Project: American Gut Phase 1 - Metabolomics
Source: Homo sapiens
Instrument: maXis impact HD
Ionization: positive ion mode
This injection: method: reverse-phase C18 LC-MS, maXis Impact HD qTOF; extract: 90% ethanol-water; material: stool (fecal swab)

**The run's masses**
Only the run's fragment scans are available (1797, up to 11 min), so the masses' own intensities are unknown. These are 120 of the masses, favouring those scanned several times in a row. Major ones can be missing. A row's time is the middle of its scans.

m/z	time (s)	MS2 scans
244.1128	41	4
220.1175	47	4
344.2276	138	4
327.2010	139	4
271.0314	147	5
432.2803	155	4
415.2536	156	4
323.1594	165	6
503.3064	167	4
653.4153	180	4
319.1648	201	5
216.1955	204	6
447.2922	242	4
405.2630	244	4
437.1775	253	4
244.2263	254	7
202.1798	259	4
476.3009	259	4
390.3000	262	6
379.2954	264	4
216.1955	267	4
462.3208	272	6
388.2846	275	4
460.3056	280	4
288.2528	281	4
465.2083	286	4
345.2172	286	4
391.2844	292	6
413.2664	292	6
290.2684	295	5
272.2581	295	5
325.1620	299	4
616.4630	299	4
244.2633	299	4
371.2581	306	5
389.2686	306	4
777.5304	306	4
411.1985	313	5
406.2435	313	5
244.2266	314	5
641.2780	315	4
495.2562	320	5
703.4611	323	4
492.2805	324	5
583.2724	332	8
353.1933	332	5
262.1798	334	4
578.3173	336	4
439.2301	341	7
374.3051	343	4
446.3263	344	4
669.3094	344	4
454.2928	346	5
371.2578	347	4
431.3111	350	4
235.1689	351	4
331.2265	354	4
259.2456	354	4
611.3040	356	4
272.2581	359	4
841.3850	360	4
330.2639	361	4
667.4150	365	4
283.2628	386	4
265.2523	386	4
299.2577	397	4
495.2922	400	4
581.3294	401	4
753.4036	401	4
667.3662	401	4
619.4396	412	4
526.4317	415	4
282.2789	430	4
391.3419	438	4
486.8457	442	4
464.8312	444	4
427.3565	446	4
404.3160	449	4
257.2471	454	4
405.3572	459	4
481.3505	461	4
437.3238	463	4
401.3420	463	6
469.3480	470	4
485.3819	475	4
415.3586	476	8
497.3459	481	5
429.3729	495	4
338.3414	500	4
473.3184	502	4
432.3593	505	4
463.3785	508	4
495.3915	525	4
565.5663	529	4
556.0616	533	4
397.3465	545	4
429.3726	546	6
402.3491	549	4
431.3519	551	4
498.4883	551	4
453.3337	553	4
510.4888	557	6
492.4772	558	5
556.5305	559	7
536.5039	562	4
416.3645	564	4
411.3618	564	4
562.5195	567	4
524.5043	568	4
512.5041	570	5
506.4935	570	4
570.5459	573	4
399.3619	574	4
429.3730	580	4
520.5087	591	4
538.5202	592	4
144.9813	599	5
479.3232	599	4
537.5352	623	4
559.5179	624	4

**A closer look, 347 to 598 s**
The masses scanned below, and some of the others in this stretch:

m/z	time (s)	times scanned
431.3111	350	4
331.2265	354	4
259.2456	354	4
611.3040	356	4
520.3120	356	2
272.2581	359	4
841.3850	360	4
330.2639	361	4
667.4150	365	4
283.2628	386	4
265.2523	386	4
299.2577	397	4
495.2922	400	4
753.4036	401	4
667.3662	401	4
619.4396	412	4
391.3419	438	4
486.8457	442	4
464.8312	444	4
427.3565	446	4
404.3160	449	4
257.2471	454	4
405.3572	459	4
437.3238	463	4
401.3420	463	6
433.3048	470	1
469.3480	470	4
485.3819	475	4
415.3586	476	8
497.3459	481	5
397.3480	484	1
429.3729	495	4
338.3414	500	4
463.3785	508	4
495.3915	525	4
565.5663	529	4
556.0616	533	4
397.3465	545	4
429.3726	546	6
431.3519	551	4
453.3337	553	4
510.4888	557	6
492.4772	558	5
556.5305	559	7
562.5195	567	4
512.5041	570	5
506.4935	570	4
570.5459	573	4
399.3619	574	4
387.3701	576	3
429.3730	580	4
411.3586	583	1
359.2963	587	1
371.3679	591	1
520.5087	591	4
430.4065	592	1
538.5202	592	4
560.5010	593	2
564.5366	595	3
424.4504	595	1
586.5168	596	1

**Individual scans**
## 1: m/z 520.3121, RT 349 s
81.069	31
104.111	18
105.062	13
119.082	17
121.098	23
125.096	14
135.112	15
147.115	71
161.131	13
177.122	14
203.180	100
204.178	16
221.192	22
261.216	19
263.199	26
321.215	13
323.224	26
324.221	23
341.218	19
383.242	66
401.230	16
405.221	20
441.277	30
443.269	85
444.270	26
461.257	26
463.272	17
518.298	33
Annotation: Composition C25H46NO10+; not identified further. This scan alone may not settle the call.

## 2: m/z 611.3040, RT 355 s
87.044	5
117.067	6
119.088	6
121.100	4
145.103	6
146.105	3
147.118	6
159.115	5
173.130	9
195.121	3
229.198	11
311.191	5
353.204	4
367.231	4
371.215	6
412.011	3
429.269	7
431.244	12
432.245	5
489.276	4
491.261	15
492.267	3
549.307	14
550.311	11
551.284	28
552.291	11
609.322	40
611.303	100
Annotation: Tentative composition C29H48NaO12+. This scan alone may not settle the call.

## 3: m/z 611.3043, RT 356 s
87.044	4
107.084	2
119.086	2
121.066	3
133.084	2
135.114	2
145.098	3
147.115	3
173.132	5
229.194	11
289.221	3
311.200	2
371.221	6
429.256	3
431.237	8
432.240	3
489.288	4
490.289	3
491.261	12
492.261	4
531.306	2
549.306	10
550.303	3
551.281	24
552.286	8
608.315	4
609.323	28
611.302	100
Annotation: Tentative composition C29H48NaO12+. This scan alone may not settle the call. Estimated probability 0.80.
Assigned peaks: 611.302 precursor; 551.281 C27H44NaO10+; 489.288 C21H45O12+; 431.237 C23H36NaO6+; 311.200 C21H27O2+; 229.194 C17H25+; 173.132 C13H17+; 119.086 C9H11+; 107.084 C8H11+; 87.044 C4H7O2+

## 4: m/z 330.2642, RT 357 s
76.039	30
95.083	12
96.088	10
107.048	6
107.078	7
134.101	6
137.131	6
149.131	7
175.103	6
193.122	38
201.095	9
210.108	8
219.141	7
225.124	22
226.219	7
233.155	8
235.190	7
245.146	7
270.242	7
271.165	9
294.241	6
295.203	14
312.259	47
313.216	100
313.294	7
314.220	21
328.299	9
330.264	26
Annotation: Tentative composition C18H36NO4+. Some main peaks are unassigned, so the spectrum may be mixed.

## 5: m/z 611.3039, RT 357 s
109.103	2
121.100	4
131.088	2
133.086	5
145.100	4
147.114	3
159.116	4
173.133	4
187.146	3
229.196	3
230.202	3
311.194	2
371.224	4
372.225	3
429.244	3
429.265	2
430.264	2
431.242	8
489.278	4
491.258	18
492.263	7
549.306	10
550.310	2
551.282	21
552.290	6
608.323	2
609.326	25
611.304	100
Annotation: Tentative composition C29H48NaO12+. This scan alone may not settle the call. Estimated probability 0.82.
Assigned peaks: 611.304 precursor; 491.258 C25H40NaO8+; 489.278 C26H42NaO7+; 429.244 C20H38NaO8+; 372.225 C21H33NaO4+•; 230.202 C17H26+•; 159.116 C12H15+; 145.100 C11H13+; 133.086 C6H13O3+

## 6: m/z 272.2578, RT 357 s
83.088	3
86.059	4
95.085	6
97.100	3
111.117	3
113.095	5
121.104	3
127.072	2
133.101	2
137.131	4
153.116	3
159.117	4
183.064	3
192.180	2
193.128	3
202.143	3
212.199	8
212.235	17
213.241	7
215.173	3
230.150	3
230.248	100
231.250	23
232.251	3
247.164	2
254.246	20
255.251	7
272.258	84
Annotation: Tentatively N-dodecyl-N-(2-hydroxyethyl)acetamide, CCCCCCCCCCCCN(CCO)C(C)=O or a related isomer (C16H33NO2, [M+H]+). Estimated probability 0.66. Class: Carboxylic acids and derivatives.
Assigned peaks: 272.258 precursor; 254.246 C16H32NO+; 230.248 C14H32NO+; 212.199 C13H26NO+; 113.095 C7H13O+; 95.085 C7H11+; 86.059 C4H8NO+

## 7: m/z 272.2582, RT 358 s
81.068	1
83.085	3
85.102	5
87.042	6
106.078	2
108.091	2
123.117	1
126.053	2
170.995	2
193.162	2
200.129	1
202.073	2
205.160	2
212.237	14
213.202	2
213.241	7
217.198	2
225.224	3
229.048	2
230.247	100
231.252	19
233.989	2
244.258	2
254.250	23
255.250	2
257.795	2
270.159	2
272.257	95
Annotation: Composition C16H34NO2+; not identified further. This scan alone may not settle the call. Estimated probability 0.97.
Assigned peaks: 272.257 precursor; 230.247 C14H32NO+; 212.237 C14H30N+

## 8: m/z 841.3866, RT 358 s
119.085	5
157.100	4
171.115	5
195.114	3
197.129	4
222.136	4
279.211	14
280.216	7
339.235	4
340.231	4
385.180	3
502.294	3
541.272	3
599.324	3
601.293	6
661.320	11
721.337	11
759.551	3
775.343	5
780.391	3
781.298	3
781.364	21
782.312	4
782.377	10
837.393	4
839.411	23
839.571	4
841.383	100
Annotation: Tentative composition C39H62NaO18+. Another ion of the same compound would help confirm this.

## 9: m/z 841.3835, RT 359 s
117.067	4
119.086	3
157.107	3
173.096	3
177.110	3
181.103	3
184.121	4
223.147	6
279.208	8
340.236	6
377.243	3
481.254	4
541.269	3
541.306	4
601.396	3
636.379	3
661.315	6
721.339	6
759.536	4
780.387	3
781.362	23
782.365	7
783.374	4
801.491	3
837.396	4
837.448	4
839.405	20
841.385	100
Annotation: Precursor loses C2H4O2 to 781.362. Fragments with one fitting formula: 157.107 C6H13N4O+. No formula scored well. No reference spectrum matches.

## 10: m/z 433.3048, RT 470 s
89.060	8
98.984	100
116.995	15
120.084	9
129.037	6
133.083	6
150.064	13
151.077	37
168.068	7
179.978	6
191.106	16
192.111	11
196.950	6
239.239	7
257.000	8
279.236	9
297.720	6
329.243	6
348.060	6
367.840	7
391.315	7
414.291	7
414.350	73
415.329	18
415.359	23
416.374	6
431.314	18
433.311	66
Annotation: Fragments with one fitting formula: 89.060 C4H9O2+. No formula scored well. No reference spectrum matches.

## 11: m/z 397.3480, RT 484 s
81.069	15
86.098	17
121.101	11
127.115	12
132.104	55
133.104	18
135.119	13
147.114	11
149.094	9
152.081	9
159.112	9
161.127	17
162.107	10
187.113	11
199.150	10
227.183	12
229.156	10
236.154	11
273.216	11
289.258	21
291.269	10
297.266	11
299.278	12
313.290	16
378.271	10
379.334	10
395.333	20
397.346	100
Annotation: Fragments with one fitting formula: 159.112 C7H15N2O2+, 152.081 C7H10N3O+, 121.101 C9H13+. No formula scored well. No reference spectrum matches.

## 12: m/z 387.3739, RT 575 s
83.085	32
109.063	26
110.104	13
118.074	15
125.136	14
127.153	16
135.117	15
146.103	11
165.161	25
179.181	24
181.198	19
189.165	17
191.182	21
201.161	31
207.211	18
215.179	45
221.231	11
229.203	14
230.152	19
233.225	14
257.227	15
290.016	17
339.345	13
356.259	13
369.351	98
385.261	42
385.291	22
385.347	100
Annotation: Fragments with one fitting formula: 83.085 C6H11+. No formula scored well. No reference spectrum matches.

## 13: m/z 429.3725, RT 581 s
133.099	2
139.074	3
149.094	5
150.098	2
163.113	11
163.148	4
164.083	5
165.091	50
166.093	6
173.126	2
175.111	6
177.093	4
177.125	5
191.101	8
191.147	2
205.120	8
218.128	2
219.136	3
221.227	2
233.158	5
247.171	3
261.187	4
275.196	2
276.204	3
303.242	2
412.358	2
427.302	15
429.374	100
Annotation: Fragments with one fitting formula: 165.091 C10H13O2+, 163.148 C12H19+. No formula scored well. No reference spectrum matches.

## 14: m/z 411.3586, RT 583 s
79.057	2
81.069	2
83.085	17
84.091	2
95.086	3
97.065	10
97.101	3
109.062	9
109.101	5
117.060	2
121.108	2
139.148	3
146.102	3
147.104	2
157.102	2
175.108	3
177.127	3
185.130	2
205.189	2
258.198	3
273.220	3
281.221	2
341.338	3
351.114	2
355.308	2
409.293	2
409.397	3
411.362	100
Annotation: Fragments with one fitting formula: 139.148 C10H19+, 109.101 C8H13+, 97.101 C7H13+, 97.065 C6H9O+, 95.086 C7H11+, 83.085 C6H11+. No formula scored well. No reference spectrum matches.

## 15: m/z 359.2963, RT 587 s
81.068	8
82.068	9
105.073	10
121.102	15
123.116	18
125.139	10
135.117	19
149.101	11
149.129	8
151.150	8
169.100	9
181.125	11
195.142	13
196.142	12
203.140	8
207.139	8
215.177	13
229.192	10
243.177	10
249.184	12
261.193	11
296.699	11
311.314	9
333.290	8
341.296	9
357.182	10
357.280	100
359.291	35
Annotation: Composition C24H39O2+; not identified further. This scan alone may not settle the call.

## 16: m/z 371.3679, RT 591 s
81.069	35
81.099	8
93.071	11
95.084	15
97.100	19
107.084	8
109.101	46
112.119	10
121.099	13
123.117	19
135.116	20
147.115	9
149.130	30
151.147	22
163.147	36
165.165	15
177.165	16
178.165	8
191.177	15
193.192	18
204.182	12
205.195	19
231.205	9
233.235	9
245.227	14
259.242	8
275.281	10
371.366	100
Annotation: Tentative composition C27H47+.

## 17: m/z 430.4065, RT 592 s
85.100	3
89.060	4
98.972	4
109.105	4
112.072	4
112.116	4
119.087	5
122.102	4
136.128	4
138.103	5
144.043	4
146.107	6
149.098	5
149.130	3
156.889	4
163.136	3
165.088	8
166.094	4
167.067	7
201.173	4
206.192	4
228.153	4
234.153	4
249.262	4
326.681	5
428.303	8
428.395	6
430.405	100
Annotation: Tentative composition C29H52NO+. This scan alone may not settle the call.

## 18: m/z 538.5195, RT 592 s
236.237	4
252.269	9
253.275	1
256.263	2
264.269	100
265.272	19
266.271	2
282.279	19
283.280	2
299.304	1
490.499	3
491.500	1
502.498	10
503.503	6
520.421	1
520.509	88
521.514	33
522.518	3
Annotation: The fragments point to ceramide: Cer 18:1;O2/16:0, C34H67NO3, [M+H]+.
Assigned peaks: 520.509 C34H66NO2+; 502.498 C34H64NO+; 282.279 C18H36NO+; 264.269 C18H34N+; 236.237 C16H30N+

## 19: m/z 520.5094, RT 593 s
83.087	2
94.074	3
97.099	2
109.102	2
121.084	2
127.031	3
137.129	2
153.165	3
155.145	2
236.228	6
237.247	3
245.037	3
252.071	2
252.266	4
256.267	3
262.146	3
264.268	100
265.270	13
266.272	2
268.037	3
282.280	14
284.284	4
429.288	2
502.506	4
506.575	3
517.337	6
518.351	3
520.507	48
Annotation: Elutes with scan 18, and together they fit one molecule, C34H67NO3, as [M+H]+ there and [M+H-H2O]+ here. The ion is then C34H66NO2+.
Assigned peaks: 520.507 precursor; 264.268 C18H34N+

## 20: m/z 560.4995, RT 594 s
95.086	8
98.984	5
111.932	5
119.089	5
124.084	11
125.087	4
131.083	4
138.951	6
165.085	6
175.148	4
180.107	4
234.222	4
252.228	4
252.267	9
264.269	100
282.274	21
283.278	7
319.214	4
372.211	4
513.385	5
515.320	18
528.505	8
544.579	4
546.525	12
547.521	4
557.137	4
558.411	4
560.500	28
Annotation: Elutes with scan 18, and the two masses fit one molecule, C34H67NO3, as [M+H]+ there and [M+Na]+ here. Likely the lipid Cer 34:1;O2 (C34H67NO3, [M+Na]+). Another ion of the same compound would help confirm this. Estimated probability 0.71.
Assigned peaks: 560.500 precursor; 264.269 C18H34N+; 252.267 C17H34N+; 95.086 C7H11+

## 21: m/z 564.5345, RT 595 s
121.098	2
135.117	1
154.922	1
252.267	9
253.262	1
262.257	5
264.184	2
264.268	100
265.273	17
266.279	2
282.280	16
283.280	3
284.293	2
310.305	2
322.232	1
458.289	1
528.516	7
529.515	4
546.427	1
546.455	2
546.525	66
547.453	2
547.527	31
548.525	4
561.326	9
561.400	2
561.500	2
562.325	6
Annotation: Composition C36H70NO3+; not identified further. This scan alone may not settle the call. Estimated probability 0.97.
Assigned peaks: 546.525 C36H68NO2+; 264.268 C18H34N+; 252.267 C17H34N+

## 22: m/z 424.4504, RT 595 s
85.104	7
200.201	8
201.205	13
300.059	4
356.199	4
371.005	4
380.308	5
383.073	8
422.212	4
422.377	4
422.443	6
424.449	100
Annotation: Tentative composition C28H58NO+. This scan alone may not settle the call.

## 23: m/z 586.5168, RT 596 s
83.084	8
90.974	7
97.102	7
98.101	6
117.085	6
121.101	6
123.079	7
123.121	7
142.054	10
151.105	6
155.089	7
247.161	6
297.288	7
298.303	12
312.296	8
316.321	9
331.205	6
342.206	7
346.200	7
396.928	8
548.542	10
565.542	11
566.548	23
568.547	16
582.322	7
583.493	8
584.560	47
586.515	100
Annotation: Tentative composition C38H68NO3+. This scan alone may not settle the call.

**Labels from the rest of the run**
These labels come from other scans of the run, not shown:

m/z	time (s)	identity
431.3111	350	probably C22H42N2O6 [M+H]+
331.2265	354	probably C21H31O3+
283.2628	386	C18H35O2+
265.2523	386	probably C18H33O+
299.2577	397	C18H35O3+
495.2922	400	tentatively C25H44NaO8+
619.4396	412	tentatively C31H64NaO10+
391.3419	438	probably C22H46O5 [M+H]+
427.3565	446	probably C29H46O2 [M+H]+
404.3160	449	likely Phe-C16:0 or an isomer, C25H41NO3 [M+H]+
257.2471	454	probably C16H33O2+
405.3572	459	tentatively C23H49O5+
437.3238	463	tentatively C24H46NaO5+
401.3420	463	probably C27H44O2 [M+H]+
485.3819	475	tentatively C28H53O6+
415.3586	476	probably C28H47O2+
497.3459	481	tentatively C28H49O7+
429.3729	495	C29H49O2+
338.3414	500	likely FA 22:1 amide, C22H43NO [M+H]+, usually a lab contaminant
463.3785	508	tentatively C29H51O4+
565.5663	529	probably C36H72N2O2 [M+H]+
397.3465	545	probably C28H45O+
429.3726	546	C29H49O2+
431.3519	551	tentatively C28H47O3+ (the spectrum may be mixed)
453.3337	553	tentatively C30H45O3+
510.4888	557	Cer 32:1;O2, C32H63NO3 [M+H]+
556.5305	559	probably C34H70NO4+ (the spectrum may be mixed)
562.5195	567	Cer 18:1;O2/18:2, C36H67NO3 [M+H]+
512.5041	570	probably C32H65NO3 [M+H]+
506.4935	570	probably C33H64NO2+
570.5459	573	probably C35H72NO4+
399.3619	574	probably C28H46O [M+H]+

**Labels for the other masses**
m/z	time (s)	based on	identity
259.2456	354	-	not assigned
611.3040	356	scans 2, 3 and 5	tentatively C29H48NaO12+
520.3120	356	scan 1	probably C25H46NO10+
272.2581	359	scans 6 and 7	tentatively N-dodecyl-N-(2-hydroxyethyl)acetamide or an isomer, C16H33NO2 [M+H]+, usually a lab contaminant
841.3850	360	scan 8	tentatively C39H62NaO18+
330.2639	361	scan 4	tentatively C18H36NO4+ (the spectrum may be mixed)
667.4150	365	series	probably an ethoxylated polymer, in a series 44.026 Da apart in neutral mass
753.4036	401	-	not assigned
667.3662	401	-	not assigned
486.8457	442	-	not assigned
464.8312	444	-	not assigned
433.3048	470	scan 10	not assigned
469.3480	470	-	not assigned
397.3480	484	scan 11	not assigned
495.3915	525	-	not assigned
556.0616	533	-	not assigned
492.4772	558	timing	probably [M+H-H2O]+ of the molecule that gives 510.4888 (Cer 32:1;O2)
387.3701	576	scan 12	not assigned
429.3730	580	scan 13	not assigned
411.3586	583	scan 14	not assigned
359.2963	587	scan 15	probably C24H39O2+
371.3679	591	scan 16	tentatively C27H47+
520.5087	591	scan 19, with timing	probably [M+H-H2O]+ of the molecule that gives 538.5202 (Cer 18:1;O2/16:0)
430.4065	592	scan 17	tentatively C29H52NO+
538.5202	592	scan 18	Cer 18:1;O2/16:0, C34H67NO3 [M+H]+
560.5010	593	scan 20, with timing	probably [M+Na]+ of the molecule that gives 538.5202 (Cer 18:1;O2/16:0)
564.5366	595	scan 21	probably C36H70NO3+
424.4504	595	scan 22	tentatively C28H58NO+
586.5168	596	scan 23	tentatively C38H68NO3+

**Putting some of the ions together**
- At 557 s, 2 masses probably come from one molecule, Cer 32:1;O2 (C32H63NO3): 510.4888 [M+H]+ and 492.4772 [M+H-H2O]+.
- At 592 s, 3 masses probably come from one molecule, Cer 18:1;O2/16:0 (C34H67NO3): 538.5202 [M+H]+, 560.5010 [M+Na]+ and 520.5087 [M+H-H2O]+.